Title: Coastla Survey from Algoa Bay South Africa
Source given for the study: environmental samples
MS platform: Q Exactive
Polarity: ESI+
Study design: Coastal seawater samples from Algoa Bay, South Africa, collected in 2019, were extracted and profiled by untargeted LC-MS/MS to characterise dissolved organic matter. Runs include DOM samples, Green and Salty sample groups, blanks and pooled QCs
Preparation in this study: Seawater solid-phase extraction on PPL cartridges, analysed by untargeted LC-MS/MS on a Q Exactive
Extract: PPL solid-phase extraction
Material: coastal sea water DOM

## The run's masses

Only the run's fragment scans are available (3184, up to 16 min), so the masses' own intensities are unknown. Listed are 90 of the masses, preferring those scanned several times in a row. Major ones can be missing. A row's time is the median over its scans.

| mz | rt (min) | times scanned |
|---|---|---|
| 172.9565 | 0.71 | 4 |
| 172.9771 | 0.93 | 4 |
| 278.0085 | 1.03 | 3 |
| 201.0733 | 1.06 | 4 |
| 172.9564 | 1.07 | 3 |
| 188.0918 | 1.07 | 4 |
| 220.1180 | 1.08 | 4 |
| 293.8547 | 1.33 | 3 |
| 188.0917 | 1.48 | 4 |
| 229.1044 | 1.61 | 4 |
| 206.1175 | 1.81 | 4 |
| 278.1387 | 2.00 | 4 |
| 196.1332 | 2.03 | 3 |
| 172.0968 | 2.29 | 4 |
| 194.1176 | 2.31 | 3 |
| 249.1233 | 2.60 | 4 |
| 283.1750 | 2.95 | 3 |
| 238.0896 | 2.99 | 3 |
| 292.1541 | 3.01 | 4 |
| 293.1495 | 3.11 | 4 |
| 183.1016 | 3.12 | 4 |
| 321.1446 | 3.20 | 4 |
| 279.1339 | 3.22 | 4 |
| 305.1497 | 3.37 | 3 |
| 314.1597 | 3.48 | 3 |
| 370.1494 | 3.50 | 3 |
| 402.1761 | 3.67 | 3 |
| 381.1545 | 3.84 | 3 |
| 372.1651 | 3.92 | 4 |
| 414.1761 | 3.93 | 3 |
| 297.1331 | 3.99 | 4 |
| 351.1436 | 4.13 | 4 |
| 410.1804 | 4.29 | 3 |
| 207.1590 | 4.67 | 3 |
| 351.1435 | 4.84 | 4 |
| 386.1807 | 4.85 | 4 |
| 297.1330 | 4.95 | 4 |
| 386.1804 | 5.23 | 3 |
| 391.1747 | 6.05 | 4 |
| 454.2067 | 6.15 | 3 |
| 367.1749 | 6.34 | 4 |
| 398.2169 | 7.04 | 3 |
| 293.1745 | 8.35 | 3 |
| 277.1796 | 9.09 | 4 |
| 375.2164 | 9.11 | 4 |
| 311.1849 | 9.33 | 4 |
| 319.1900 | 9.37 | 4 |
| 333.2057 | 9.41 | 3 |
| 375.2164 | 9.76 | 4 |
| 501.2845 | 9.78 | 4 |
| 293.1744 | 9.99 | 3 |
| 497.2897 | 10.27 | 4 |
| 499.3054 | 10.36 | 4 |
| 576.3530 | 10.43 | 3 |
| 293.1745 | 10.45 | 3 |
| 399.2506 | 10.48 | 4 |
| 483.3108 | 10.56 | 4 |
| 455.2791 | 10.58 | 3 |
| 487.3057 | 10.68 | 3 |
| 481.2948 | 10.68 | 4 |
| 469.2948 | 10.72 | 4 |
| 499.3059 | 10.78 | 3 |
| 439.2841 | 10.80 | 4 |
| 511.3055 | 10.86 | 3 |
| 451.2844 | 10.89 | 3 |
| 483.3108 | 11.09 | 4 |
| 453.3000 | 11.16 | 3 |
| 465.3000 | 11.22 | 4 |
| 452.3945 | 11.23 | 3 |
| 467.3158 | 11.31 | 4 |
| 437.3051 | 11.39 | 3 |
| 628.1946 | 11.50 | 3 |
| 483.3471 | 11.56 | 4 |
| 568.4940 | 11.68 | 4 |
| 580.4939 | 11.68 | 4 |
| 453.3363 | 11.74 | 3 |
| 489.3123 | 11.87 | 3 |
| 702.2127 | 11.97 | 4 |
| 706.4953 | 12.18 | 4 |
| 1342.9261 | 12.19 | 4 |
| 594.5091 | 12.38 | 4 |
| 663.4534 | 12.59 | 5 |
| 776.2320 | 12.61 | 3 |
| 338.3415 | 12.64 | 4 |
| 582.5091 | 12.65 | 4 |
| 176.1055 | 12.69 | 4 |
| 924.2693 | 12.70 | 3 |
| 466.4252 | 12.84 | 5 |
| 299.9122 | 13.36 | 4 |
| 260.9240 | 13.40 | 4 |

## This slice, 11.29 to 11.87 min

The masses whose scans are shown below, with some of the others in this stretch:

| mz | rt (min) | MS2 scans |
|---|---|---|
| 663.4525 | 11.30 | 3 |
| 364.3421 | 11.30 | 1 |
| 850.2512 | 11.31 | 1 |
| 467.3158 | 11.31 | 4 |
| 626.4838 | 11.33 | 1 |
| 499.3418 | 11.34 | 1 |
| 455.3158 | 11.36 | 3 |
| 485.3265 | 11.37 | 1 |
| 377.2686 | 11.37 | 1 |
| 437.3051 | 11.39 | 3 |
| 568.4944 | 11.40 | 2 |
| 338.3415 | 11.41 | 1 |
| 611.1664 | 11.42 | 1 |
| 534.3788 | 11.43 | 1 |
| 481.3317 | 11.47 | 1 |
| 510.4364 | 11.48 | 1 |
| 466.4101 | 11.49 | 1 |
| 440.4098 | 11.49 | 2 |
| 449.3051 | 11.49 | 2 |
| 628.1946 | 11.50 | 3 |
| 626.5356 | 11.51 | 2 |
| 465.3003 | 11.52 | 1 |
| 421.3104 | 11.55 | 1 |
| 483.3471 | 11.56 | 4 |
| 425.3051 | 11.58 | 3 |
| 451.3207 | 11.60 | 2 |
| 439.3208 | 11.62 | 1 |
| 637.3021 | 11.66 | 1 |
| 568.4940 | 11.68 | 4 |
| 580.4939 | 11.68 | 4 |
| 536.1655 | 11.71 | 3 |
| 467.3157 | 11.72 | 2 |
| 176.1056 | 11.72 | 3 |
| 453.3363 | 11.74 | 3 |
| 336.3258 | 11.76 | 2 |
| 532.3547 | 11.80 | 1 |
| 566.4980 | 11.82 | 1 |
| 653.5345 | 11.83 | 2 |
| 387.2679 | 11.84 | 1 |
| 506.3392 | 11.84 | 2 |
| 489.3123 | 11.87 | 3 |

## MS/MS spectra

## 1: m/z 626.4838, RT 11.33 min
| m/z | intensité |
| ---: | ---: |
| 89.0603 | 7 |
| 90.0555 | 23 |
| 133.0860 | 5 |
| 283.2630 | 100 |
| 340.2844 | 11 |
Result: Ion formula probably C32H68NO10+. This spectrum alone may not be enough to confirm it. Estimated probability 0.65.
Assigned peaks:
  89.0603 C4H9O2+
  283.2630 C18H35O2+
  340.2844 C20H38NO3+

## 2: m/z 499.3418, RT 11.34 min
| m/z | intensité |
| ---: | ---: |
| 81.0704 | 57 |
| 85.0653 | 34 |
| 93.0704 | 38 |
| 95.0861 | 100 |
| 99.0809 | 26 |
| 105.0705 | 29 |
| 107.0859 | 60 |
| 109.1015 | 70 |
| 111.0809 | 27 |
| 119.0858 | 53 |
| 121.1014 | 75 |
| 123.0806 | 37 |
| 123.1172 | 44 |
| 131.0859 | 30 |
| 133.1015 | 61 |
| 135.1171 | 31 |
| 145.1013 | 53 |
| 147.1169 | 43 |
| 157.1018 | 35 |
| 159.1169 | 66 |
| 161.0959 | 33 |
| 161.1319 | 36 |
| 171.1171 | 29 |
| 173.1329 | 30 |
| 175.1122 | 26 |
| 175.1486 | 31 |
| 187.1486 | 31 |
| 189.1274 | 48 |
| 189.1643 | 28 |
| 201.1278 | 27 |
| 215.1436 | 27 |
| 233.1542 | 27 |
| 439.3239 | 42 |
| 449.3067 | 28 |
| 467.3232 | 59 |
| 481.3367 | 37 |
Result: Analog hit: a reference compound | COC(=O)C1(C)CCC2(C)CCC3(C)C(=C2C1)CC(=O)C1C2(C)CCC(=O)C(C)(C)C2CCC13C | [M+H]+ | delta +15.9949 | +O. Likely C31H46O5, observed as [M+H]+. The scaffold is a hypothesis.
Assigned peaks:
  81.0704 C6H9+
  85.0653 C5H9O+
  93.0704 C7H9+
  95.0861 C7H11+
  105.0705 C8H9+
  107.0859 C8H11+
  109.1015 C8H13+
  111.0809 C7H11O+
  119.0858 C9H11+
  123.1172 C9H15+
  131.0859 C10H11+
  135.1171 C10H15+
  147.1169 C11H15+
  161.1319 C12H17+
  171.1171 C13H15+
  173.1329 C13H17+
  175.1486 C13H19+
  187.1486 C14H19+
  189.1274 C13H17O+
  189.1643 C14H21+
  215.1436 C15H19O+
  233.1542 C15H21O2+

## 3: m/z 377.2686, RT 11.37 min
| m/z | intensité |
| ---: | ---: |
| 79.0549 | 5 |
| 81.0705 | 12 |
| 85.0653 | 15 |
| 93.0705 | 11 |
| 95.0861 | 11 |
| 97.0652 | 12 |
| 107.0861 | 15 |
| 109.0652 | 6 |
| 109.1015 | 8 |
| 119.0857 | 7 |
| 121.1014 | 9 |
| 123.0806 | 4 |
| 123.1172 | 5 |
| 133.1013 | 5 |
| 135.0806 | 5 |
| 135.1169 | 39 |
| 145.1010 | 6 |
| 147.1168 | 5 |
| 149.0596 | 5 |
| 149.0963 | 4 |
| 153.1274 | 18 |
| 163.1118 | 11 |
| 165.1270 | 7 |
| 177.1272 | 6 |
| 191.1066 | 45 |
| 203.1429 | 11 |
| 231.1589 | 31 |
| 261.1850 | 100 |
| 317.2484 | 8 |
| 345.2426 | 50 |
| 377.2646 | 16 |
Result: C23H37O4+; most likely C23H36O4 as [M+H]+. No structure assigned. Estimated probability 0.88.
Assigned peaks:
  79.0549 C6H7+
  81.0705 C6H9+
  85.0653 C5H9O+
  93.0705 C7H9+
  95.0861 C7H11+
  97.0652 C6H9O+
  107.0861 C8H11+
  109.0652 C7H9O+
  109.1015 C8H13+
  119.0857 C9H11+
  123.1172 C9H15+
  135.1169 C10H15+
  147.1168 C11H15+
  149.0596 C9H9O2+
  153.1274 C10H17O+
  163.1118 C11H15O+
  165.1270 C11H17O+
  177.1272 C12H17O+
  191.1066 C12H15O2+ loss of C11H22O2
  203.1429 C14H19O+ loss of C9H18O3
  231.1589 C12H23O4+ loss of C11H14
  261.1850 C17H25O2+ loss of C6H12O2
  317.2484 C21H33O2+ loss of C2H4O2
  345.2426 C22H33O3+ loss of CH4O
  377.2646 C23H37O4+ precursor

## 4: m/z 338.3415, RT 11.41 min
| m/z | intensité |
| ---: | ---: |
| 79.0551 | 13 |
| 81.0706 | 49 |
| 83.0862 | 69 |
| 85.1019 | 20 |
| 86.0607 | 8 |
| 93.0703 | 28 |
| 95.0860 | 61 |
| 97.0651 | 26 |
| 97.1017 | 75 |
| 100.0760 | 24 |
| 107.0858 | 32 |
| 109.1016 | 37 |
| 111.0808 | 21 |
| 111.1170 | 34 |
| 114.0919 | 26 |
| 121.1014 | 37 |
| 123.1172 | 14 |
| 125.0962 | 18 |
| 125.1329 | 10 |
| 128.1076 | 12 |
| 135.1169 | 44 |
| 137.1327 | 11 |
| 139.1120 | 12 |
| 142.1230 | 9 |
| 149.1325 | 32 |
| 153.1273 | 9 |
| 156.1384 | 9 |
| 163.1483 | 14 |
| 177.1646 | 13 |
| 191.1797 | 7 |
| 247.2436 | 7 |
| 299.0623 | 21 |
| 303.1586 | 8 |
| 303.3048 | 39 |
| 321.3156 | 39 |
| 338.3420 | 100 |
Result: C22H44NO+; most likely C22H43NO as [M+H]+. No structure assigned. Estimated probability 0.97.
Assigned peaks:
  79.0551 C6H7+
  81.0706 C6H9+
  83.0862 C6H11+
  85.1019 C6H13+
  86.0607 C4H8NO+
  93.0703 C7H9+
  95.0860 C7H11+
  97.0651 C6H9O+
  97.1017 C7H13+
  100.0760 C5H10NO+
  107.0858 C8H11+
  109.1016 C8H13+
  111.0808 C7H11O+
  111.1170 C8H15+
  114.0919 C6H12NO+
  123.1172 C9H15+
  125.0962 C8H13O+
  125.1329 C9H17+
  128.1076 C7H14NO+
  135.1169 C10H15+
  137.1327 C10H17+
  139.1120 C9H15O+ loss of C13H29N
  142.1230 C8H16NO+ loss of C14H28
  149.1325 C11H17+
  153.1273 C10H17O+ loss of C12H27N
  156.1384 C9H18NO+ loss of C13H26
  163.1483 C12H19+
  177.1646 C13H21+
  303.3048 C22H39+ loss of H2O + NH3
  321.3156 C22H41O+ loss of NH3
  338.3420 C22H44NO+ precursor

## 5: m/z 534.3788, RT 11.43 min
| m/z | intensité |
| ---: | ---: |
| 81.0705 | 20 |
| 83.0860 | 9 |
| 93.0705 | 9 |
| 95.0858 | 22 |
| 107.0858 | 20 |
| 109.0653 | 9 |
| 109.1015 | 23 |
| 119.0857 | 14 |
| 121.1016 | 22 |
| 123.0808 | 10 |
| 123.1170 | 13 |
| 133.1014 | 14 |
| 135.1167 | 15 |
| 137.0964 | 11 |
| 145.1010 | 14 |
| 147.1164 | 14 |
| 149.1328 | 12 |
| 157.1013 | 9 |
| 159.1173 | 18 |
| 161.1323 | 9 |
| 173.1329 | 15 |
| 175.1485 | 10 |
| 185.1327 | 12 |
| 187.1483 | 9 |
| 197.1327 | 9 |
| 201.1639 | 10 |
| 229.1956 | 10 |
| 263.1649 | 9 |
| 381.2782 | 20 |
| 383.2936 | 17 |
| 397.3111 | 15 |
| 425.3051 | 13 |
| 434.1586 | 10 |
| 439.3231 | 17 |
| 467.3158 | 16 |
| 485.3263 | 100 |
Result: Ion formula probably C31H52NO6+. Estimated probability 0.85.
Candidates for C31H48O6 [M+NH4]+, with the chance of each:
  Fusidic acid, CC(=O)OC1CC2(C)C(CC(O)C3C4(C)CCC(O)C(C)C4CCC32C)C1=C(CCC=C(C)C)C(=O)O, p=0.24
  other, p=0.76
Assigned peaks:
  81.0705 C6H9+
  83.0860 C6H11+
  93.0705 C7H9+
  95.0858 C7H11+
  107.0858 C8H11+
  109.0653 C7H9O+
  109.1015 C8H13+
  119.0857 C9H11+
  123.1170 C9H15+
  135.1167 C10H15+
  137.0964 C9H13O+
  147.1164 C11H15+
  149.1328 C11H17+
  161.1323 C12H17+
  173.1329 C13H17+
  175.1485 C13H19+
  185.1327 C14H17+
  187.1483 C14H19+
  197.1327 C15H17+
  201.1639 C15H21+
  229.1956 C17H25+
  263.1649 C16H23O3+
  397.3111 C27H41O2+ loss of C4H11NO4
  425.3051 C28H41O3+
  467.3158 C30H43O4+
  485.3263 C30H45O5+

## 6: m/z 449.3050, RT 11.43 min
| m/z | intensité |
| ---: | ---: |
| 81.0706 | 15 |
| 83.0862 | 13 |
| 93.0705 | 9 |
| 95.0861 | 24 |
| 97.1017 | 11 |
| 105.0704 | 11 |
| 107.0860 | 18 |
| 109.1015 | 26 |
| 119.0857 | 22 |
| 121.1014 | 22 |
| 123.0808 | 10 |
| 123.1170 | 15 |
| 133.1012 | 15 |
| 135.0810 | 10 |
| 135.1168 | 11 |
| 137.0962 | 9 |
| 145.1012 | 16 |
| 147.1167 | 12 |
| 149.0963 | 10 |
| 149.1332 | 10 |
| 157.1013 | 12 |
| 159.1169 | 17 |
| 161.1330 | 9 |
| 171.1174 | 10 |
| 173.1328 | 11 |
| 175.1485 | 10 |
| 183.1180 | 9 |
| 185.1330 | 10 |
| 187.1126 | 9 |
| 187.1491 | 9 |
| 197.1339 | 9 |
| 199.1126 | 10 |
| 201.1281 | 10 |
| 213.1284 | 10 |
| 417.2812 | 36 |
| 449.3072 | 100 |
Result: Ion formula probably C30H41O3+. Estimated probability 0.82.
Assigned peaks:
  81.0706 C6H9+
  83.0862 C6H11+
  93.0705 C7H9+
  95.0861 C7H11+
  97.1017 C7H13+
  105.0704 C8H9+
  107.0860 C8H11+
  109.1015 C8H13+
  119.0857 C9H11+
  123.1170 C9H15+
  135.1168 C10H15+
  137.0962 C9H13O+
  147.1167 C11H15+
  149.1332 C11H17+
  161.1330 C12H17+
  171.1174 C13H15+
  173.1328 C13H17+
  175.1485 C13H19+
  183.1180 C14H15+
  185.1330 C14H17+
  187.1491 C14H19+
  199.1126 C14H15O+
  201.1281 C14H17O+
  213.1284 C15H17O+
  449.3072 C30H41O3+ precursor

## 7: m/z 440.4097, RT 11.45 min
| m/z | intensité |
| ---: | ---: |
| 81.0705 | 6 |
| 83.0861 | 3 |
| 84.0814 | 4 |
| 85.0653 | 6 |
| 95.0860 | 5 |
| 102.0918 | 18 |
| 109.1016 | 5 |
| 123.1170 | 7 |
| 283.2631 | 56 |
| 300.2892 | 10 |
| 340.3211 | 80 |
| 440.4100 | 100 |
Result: C27H54NO3+; most likely C27H53NO3 as [M+H]+. No structure assigned. Estimated probability 0.94.
Candidates for C27H53NO3 [M+H]+, with the chance of each:
  CCCCCCCCCCCCCCCC(=O)OCCN1C(C)(C)CC(O)CC1(C)C (in silico), p=0.20
  other, p=0.80
Assigned peaks:
  81.0705 C6H9+
  83.0861 C6H11+
  84.0814 C5H10N+
  85.0653 C5H9O+
  95.0860 C7H11+
  102.0918 C5H12NO+
  109.1016 C8H13+
  123.1170 C9H15+
  283.2631 C18H35O2+ loss of C9H19NO
  300.2892 C18H38NO2+ loss of C9H16O
  340.3211 C21H42NO2+ loss of C6H12O
  440.4100 C27H54NO3+ precursor

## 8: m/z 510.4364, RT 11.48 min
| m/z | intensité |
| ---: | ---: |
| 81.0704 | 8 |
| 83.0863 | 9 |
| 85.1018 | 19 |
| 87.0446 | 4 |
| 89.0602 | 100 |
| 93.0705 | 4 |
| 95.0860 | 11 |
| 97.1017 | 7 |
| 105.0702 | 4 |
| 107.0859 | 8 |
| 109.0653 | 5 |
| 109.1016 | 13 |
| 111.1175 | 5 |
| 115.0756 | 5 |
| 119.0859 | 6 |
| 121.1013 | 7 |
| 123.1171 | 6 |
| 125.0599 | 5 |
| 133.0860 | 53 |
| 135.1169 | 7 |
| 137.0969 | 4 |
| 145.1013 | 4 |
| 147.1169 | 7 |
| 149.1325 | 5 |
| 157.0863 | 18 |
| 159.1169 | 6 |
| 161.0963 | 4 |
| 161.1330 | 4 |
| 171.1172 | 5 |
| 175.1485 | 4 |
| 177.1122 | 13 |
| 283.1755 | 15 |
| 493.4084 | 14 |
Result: C27H60NO7+; most likely C27H56O7 as [M+NH4]+. No structure assigned. Estimated probability 0.96. Likely class: Organooxygen compounds.
Candidates for C27H56O7 [M+NH4]+, with the chance of each:
  CCCCCCCCCCCCCCCOCCOCCOCCOCCOCCOCCO, p=0.52
  other, p=0.48
Assigned peaks:
  81.0704 C6H9+
  83.0863 C6H11+
  85.1018 C6H13+
  87.0446 C4H7O2+
  93.0705 C7H9+
  95.0860 C7H11+
  97.1017 C7H13+
  105.0702 C8H9+
  107.0859 C8H11+
  109.0653 C7H9O+
  109.1016 C8H13+
  111.1175 C8H15+
  115.0756 C6H11O2+
  119.0859 C9H11+
  123.1171 C9H15+
  125.0599 C7H9O2+
  135.1169 C10H15+
  137.0969 C9H13O+
  147.1169 C11H15+
  149.1325 C11H17+
  161.1330 C12H17+
  171.1172 C13H15+
  175.1485 C13H19+
  283.1755 C12H27O7+

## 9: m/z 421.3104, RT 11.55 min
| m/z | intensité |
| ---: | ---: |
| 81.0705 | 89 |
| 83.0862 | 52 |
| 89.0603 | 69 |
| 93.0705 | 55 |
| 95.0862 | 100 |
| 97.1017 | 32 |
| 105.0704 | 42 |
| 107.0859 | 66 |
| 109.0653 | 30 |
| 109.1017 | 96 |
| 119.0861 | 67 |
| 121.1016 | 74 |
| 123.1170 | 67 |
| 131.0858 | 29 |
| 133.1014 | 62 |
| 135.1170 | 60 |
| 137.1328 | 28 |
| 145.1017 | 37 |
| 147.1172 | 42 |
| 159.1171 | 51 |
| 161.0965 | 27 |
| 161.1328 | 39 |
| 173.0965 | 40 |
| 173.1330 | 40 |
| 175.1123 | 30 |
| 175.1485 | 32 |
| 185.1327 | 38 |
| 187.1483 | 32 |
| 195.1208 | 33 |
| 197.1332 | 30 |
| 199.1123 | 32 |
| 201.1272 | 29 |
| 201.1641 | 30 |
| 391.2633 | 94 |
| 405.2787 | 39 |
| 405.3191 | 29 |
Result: Ion formula probably C29H41O2+. This ion alone may not settle the call. Estimated probability 0.89.
Assigned peaks:
  81.0705 C6H9+
  83.0862 C6H11+
  93.0705 C7H9+
  95.0862 C7H11+
  97.1017 C7H13+
  105.0704 C8H9+
  107.0859 C8H11+
  109.0653 C7H9O+
  109.1017 C8H13+
  119.0861 C9H11+
  123.1170 C9H15+
  131.0858 C10H11+
  135.1170 C10H15+
  137.1328 C10H17+
  147.1172 C11H15+
  161.1328 C12H17+
  173.1330 C13H17+
  175.1485 C13H19+
  185.1327 C14H17+
  187.1483 C14H19+
  197.1332 C15H17+
  199.1123 C14H15O+
  201.1272 C14H17O+
  201.1641 C15H21+
  391.2633 C27H35O2+ loss of C2H6
  405.2787 C28H37O2+ loss of CH4

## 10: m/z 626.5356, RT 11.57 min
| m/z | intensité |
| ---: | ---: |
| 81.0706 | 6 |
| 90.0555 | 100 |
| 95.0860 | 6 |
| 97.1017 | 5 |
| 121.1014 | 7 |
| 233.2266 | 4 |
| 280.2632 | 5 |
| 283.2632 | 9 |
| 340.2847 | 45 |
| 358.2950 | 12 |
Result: C37H72NO6+; most likely C37H71NO6 as [M+H]+. No structure assigned. Estimated probability 0.89. Likely class: Carboxylic acids and derivatives.
Candidates for C37H71NO6 [M+H]+, with the chance of each:
  COC(=O)CNC(=O)CC(CCCCCCCCCCCC(C)C)OC(=O)CC(O)CCCCCCCCCCCC(C)C (in silico), p=0.22
  other, p=0.78
Assigned peaks:
  81.0706 C6H9+
  90.0555 C3H8NO2+
  95.0860 C7H11+
  97.1017 C7H13+
  233.2266 C17H29+
  280.2632 C18H34NO+
  283.2632 C18H35O2+
  340.2847 C20H38NO3+
  358.2950 C20H40NO4+

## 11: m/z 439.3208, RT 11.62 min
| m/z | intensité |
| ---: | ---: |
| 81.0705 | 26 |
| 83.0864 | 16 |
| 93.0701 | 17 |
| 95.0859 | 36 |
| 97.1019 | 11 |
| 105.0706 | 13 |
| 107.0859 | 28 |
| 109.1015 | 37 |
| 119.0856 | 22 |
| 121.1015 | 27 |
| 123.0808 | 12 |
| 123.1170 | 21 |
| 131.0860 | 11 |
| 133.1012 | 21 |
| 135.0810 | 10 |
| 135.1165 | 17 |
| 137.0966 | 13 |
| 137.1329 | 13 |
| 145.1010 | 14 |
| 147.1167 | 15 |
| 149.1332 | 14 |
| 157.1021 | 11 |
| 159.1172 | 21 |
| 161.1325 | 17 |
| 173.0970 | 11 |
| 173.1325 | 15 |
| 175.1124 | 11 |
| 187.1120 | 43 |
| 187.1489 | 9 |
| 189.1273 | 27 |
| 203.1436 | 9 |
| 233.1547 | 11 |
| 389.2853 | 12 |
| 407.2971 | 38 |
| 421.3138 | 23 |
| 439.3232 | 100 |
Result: Ion formula C29H43O3+; adduct and structure open. Estimated probability 0.95.
Assigned peaks:
  81.0705 C6H9+
  83.0864 C6H11+
  93.0701 C7H9+
  95.0859 C7H11+
  97.1019 C7H13+
  105.0706 C8H9+
  107.0859 C8H11+
  109.1015 C8H13+
  119.0856 C9H11+
  123.1170 C9H15+
  131.0860 C10H11+
  135.1165 C10H15+
  137.0966 C9H13O+
  137.1329 C10H17+
  147.1167 C11H15+
  149.1332 C11H17+
  161.1325 C12H17+
  173.1325 C13H17+
  187.1489 C14H19+
  189.1273 C13H17O+
  203.1436 C14H19O+
  233.1547 C15H21O2+
  389.2853 C28H37O+
  439.3232 C29H43O3+ precursor

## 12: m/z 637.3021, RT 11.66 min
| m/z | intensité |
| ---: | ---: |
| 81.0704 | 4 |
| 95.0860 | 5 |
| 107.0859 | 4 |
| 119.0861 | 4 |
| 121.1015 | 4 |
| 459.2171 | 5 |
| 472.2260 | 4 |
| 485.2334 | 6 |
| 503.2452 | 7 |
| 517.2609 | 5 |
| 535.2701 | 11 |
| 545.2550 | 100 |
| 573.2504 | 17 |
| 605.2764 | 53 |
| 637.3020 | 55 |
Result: C37H41N4O6+; most likely C37H40N4O6 as [M+H]+. No structure assigned. Estimated probability 0.95.
Candidates for C37H40N4O6 [M+H]+, with the chance of each:
  C=Cc1c(C)c2cc3nc(c(CC(=O)OC)c4nc(cc5[nH]c(cc1[nH]2)c(C)c5CC)C(C)=C4C(=O)OC)C(=CCC(=O)OC)C3C, p=0.26
  C=Cc1c(C)c2cc3nc(c(CCC(=O)OC)c4nc(cc5[nH]c(cc1[nH]2)c(C)c5CC)C(C)=C4C(=O)OC)C(CCC(=O)O)=C3C, p=0.03
  other, p=0.71
Assigned peaks:
  81.0704 C6H9+
  95.0860 C7H11+
  107.0859 C8H11+
  119.0861 C9H11+
  459.2171 C29H31O5+ loss of C8H10N4O
  503.2452 C32H31N4O2+ loss of C5H10O4
  517.2609 C33H33N4O2+ loss of C4H8O4
  535.2701 C33H35N4O3+ loss of C4H6O3
  545.2550 C34H33N4O3+ loss of C3H8O3
  573.2504 C35H33N4O4+
  605.2764 C36H37N4O5+ loss of CH4O
  637.3020 C37H41N4O6+ precursor

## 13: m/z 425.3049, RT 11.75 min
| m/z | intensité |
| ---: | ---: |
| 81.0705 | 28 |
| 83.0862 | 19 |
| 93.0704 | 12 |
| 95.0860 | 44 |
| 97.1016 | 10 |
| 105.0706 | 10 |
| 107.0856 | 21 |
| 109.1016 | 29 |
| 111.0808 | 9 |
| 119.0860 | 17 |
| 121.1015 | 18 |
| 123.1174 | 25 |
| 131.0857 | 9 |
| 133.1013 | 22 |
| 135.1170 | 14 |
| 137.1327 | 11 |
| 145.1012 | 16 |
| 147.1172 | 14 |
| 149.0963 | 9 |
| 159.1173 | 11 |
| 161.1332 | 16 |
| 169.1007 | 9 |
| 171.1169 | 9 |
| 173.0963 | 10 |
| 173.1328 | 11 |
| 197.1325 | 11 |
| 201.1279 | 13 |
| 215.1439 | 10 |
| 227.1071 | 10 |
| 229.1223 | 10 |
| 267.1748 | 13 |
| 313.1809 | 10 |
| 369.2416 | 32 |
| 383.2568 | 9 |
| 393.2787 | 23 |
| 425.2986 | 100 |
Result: Mass differences fit CH4O to 393.2787. Fragments with one fitting formula: 173.1328 C13H17+, 171.1169 C13H15+, 161.1332 C12H17+, 147.1172 C11H15+, 137.1327 C10H17+, 135.1170 C10H15+, 131.0857 C10H11+, 123.1174 C9H15+, 119.0860 C9H11+, 111.0808 C7H11O+, 109.1016 C8H13+, 107.0856 C8H11+, 97.1016 C7H13+, 95.0860 C7H11+, 93.0704 C7H9+, 81.0705 C6H9+.

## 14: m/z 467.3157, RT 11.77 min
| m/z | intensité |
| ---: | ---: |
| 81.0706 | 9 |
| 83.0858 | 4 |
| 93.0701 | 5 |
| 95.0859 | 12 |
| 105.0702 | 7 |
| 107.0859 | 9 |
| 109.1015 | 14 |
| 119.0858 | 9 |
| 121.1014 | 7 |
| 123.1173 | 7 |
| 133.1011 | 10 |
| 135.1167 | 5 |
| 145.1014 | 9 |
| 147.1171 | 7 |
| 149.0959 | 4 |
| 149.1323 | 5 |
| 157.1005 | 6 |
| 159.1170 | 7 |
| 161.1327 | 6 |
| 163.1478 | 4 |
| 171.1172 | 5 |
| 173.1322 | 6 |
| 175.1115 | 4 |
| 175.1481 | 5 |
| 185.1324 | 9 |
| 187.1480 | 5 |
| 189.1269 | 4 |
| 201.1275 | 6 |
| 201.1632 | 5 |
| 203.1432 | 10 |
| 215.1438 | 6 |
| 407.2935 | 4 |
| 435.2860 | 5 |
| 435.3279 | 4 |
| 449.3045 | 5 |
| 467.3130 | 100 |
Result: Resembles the [M+H-H2O]+ spectrum of enoxolone (CC1(C(=O)O)CCC2(C)CCC3(C)C(=CC(=O)C4C5(C)CCC(O)C(C)(C)C5CCC43C)C2C1, m/z 453.3363); the precursor differs by +O -H2. That gives C30H43O4+. The scaffold is a hypothesis.
Assigned peaks:
  81.0706 C6H9+
  83.0858 C6H11+
  93.0701 C7H9+
  95.0859 C7H11+
  105.0702 C8H9+
  107.0859 C8H11+
  109.1015 C8H13+
  119.0858 C9H11+
  123.1173 C9H15+
  135.1167 C10H15+
  147.1171 C11H15+
  149.1323 C11H17+
  161.1327 C12H17+
  163.1478 C12H19+
  171.1172 C13H15+
  173.1322 C13H17+
  175.1481 C13H19+
  185.1324 C14H17+
  187.1480 C14H19+
  189.1269 C13H17O+
  201.1275 C14H17O+
  201.1632 C15H21+
  203.1432 C14H19O+
  215.1438 C15H19O+
  449.3045 C30H41O3+ loss of H2O
  467.3130 C30H43O4+ precursor

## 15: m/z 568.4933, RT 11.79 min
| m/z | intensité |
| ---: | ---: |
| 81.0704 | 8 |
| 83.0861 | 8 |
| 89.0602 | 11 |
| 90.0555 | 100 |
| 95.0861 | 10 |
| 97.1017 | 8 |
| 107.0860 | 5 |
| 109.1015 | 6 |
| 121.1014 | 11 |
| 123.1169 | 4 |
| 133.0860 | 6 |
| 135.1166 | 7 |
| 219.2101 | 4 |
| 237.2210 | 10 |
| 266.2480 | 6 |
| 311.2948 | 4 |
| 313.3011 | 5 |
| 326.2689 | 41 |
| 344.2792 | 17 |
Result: Ion formula C34H66NO5+; adduct and structure open. Estimated probability 1.00. Likely class: Carboxylic acids and derivatives.
Assigned peaks:
  81.0704 C6H9+
  83.0861 C6H11+
  90.0555 C3H8NO2+
  95.0861 C7H11+
  97.1017 C7H13+
  107.0860 C8H11+
  109.1015 C8H13+
  123.1169 C9H15+
  135.1166 C10H15+
  219.2101 C16H27+
  237.2210 C16H29O+
  266.2480 C17H32NO+
  311.2948 C20H39O2+
  326.2689 C19H36NO3+
  344.2792 C19H38NO4+

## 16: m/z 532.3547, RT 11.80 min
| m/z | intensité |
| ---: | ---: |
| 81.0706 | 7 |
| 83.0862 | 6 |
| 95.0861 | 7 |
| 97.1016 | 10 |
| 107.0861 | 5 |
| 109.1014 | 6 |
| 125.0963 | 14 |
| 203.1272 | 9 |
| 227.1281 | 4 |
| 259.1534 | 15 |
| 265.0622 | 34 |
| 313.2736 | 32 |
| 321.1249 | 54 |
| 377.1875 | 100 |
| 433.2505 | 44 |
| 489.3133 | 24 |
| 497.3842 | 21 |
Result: Fragments with one fitting formula: 125.0963 C8H13O+, 109.1014 C8H13+, 107.0861 C8H11+, 97.1016 C7H13+, 95.0861 C7H11+.

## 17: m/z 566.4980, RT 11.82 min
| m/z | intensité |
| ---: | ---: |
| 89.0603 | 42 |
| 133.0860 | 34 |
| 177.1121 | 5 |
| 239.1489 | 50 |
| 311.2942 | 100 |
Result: Fragments with one fitting formula: 89.0603 C4H9O2+. Possible markers: 89.0603 (polyethylene glycol unit).

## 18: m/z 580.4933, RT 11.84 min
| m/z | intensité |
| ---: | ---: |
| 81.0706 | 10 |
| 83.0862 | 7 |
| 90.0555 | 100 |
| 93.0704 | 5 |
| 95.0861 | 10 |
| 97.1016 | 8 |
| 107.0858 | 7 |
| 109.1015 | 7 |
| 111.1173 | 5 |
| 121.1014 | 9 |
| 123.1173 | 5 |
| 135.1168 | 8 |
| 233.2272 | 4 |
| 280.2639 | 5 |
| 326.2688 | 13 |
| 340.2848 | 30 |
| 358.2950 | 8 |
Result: C35H66NO5+; most likely C35H65NO5 as [M+H]+. No structure assigned. Estimated probability 0.97. Likely class: Carboxylic acids and derivatives.
Candidates for C35H65NO5 [M+H]+, with the chance of each:
  COC(=O)CNC(=O)CC(CCCCCCCCCCCC(C)C)OC(=O)CCC=CCCCCCCCC(C)C, p=0.28
  other, p=0.72
Assigned peaks:
  81.0706 C6H9+
  83.0862 C6H11+
  90.0555 C3H8NO2+
  93.0704 C7H9+
  95.0861 C7H11+
  97.1016 C7H13+
  107.0858 C8H11+
  109.1015 C8H13+
  111.1173 C8H15+
  123.1173 C9H15+
  135.1168 C10H15+
  233.2272 C17H29+
  280.2639 C18H34NO+
  326.2688 C19H36NO3+
  340.2848 C20H38NO3+
  358.2950 C20H40NO4+

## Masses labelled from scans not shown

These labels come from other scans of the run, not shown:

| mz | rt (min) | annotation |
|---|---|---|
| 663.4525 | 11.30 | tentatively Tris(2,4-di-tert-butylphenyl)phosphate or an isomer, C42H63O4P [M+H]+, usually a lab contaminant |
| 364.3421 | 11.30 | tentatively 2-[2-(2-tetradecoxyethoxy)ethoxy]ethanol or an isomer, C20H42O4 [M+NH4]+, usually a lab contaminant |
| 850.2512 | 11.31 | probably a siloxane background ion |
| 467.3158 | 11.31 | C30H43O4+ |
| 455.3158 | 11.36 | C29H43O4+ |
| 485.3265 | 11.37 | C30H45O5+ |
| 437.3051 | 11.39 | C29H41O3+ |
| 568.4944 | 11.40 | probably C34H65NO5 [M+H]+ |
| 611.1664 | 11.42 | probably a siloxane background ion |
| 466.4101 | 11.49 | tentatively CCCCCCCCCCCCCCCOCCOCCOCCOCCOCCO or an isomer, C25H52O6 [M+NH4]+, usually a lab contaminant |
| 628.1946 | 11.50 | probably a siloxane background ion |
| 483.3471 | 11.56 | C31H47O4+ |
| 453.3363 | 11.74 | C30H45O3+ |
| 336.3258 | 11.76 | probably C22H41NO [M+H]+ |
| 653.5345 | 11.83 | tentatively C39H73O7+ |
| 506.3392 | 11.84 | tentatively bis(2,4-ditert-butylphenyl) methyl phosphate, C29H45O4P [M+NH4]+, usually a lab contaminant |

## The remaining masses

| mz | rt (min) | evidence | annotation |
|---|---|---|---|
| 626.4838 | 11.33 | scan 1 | tentatively C32H68NO10+ |
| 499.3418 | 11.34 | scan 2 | probably C31H46O5 [M+H]+ |
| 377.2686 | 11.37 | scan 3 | probably C23H36O4 [M+H]+ |
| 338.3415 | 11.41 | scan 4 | probably C22H43NO [M+H]+ |
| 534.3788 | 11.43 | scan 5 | tentatively C31H52NO6+ |
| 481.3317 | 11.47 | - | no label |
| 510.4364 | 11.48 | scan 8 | probably C27H56O7 [M+NH4]+ |
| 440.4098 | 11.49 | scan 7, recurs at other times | probably C27H53NO3 [M+H]+ (perhaps background, or a peak's tail) |
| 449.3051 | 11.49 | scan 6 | tentatively C30H41O3+ |
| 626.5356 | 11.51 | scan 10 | probably C37H71NO6 [M+H]+ |
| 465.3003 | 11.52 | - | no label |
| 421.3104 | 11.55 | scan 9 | tentatively C29H41O2+ |
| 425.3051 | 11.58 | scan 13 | no label |
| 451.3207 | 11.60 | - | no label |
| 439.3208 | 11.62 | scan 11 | C29H43O3+ |
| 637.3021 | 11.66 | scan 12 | probably C37H40N4O6 [M+H]+ |
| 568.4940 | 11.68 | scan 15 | C34H66NO5+ |
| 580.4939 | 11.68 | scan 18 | probably C35H65NO5 [M+H]+ |
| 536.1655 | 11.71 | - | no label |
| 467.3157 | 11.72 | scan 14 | C30H43O4+ |
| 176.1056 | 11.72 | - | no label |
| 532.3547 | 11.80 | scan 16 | no label |
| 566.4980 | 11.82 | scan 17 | no label |
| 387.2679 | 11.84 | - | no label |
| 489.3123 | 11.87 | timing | probably [M+H]+ of the molecule that gives 506.3392 (tentatively bis(2,4-ditert-butylphenyl) methyl phosphate), usually a lab contaminant |

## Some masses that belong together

- At 11.84 min, 2 masses probably come from one molecule, tentatively bis(2,4-ditert-butylphenyl) methyl phosphate (C29H45O4P), usually a lab contaminant: 506.3392 [M+NH4]+ and 489.3123 [M+H]+.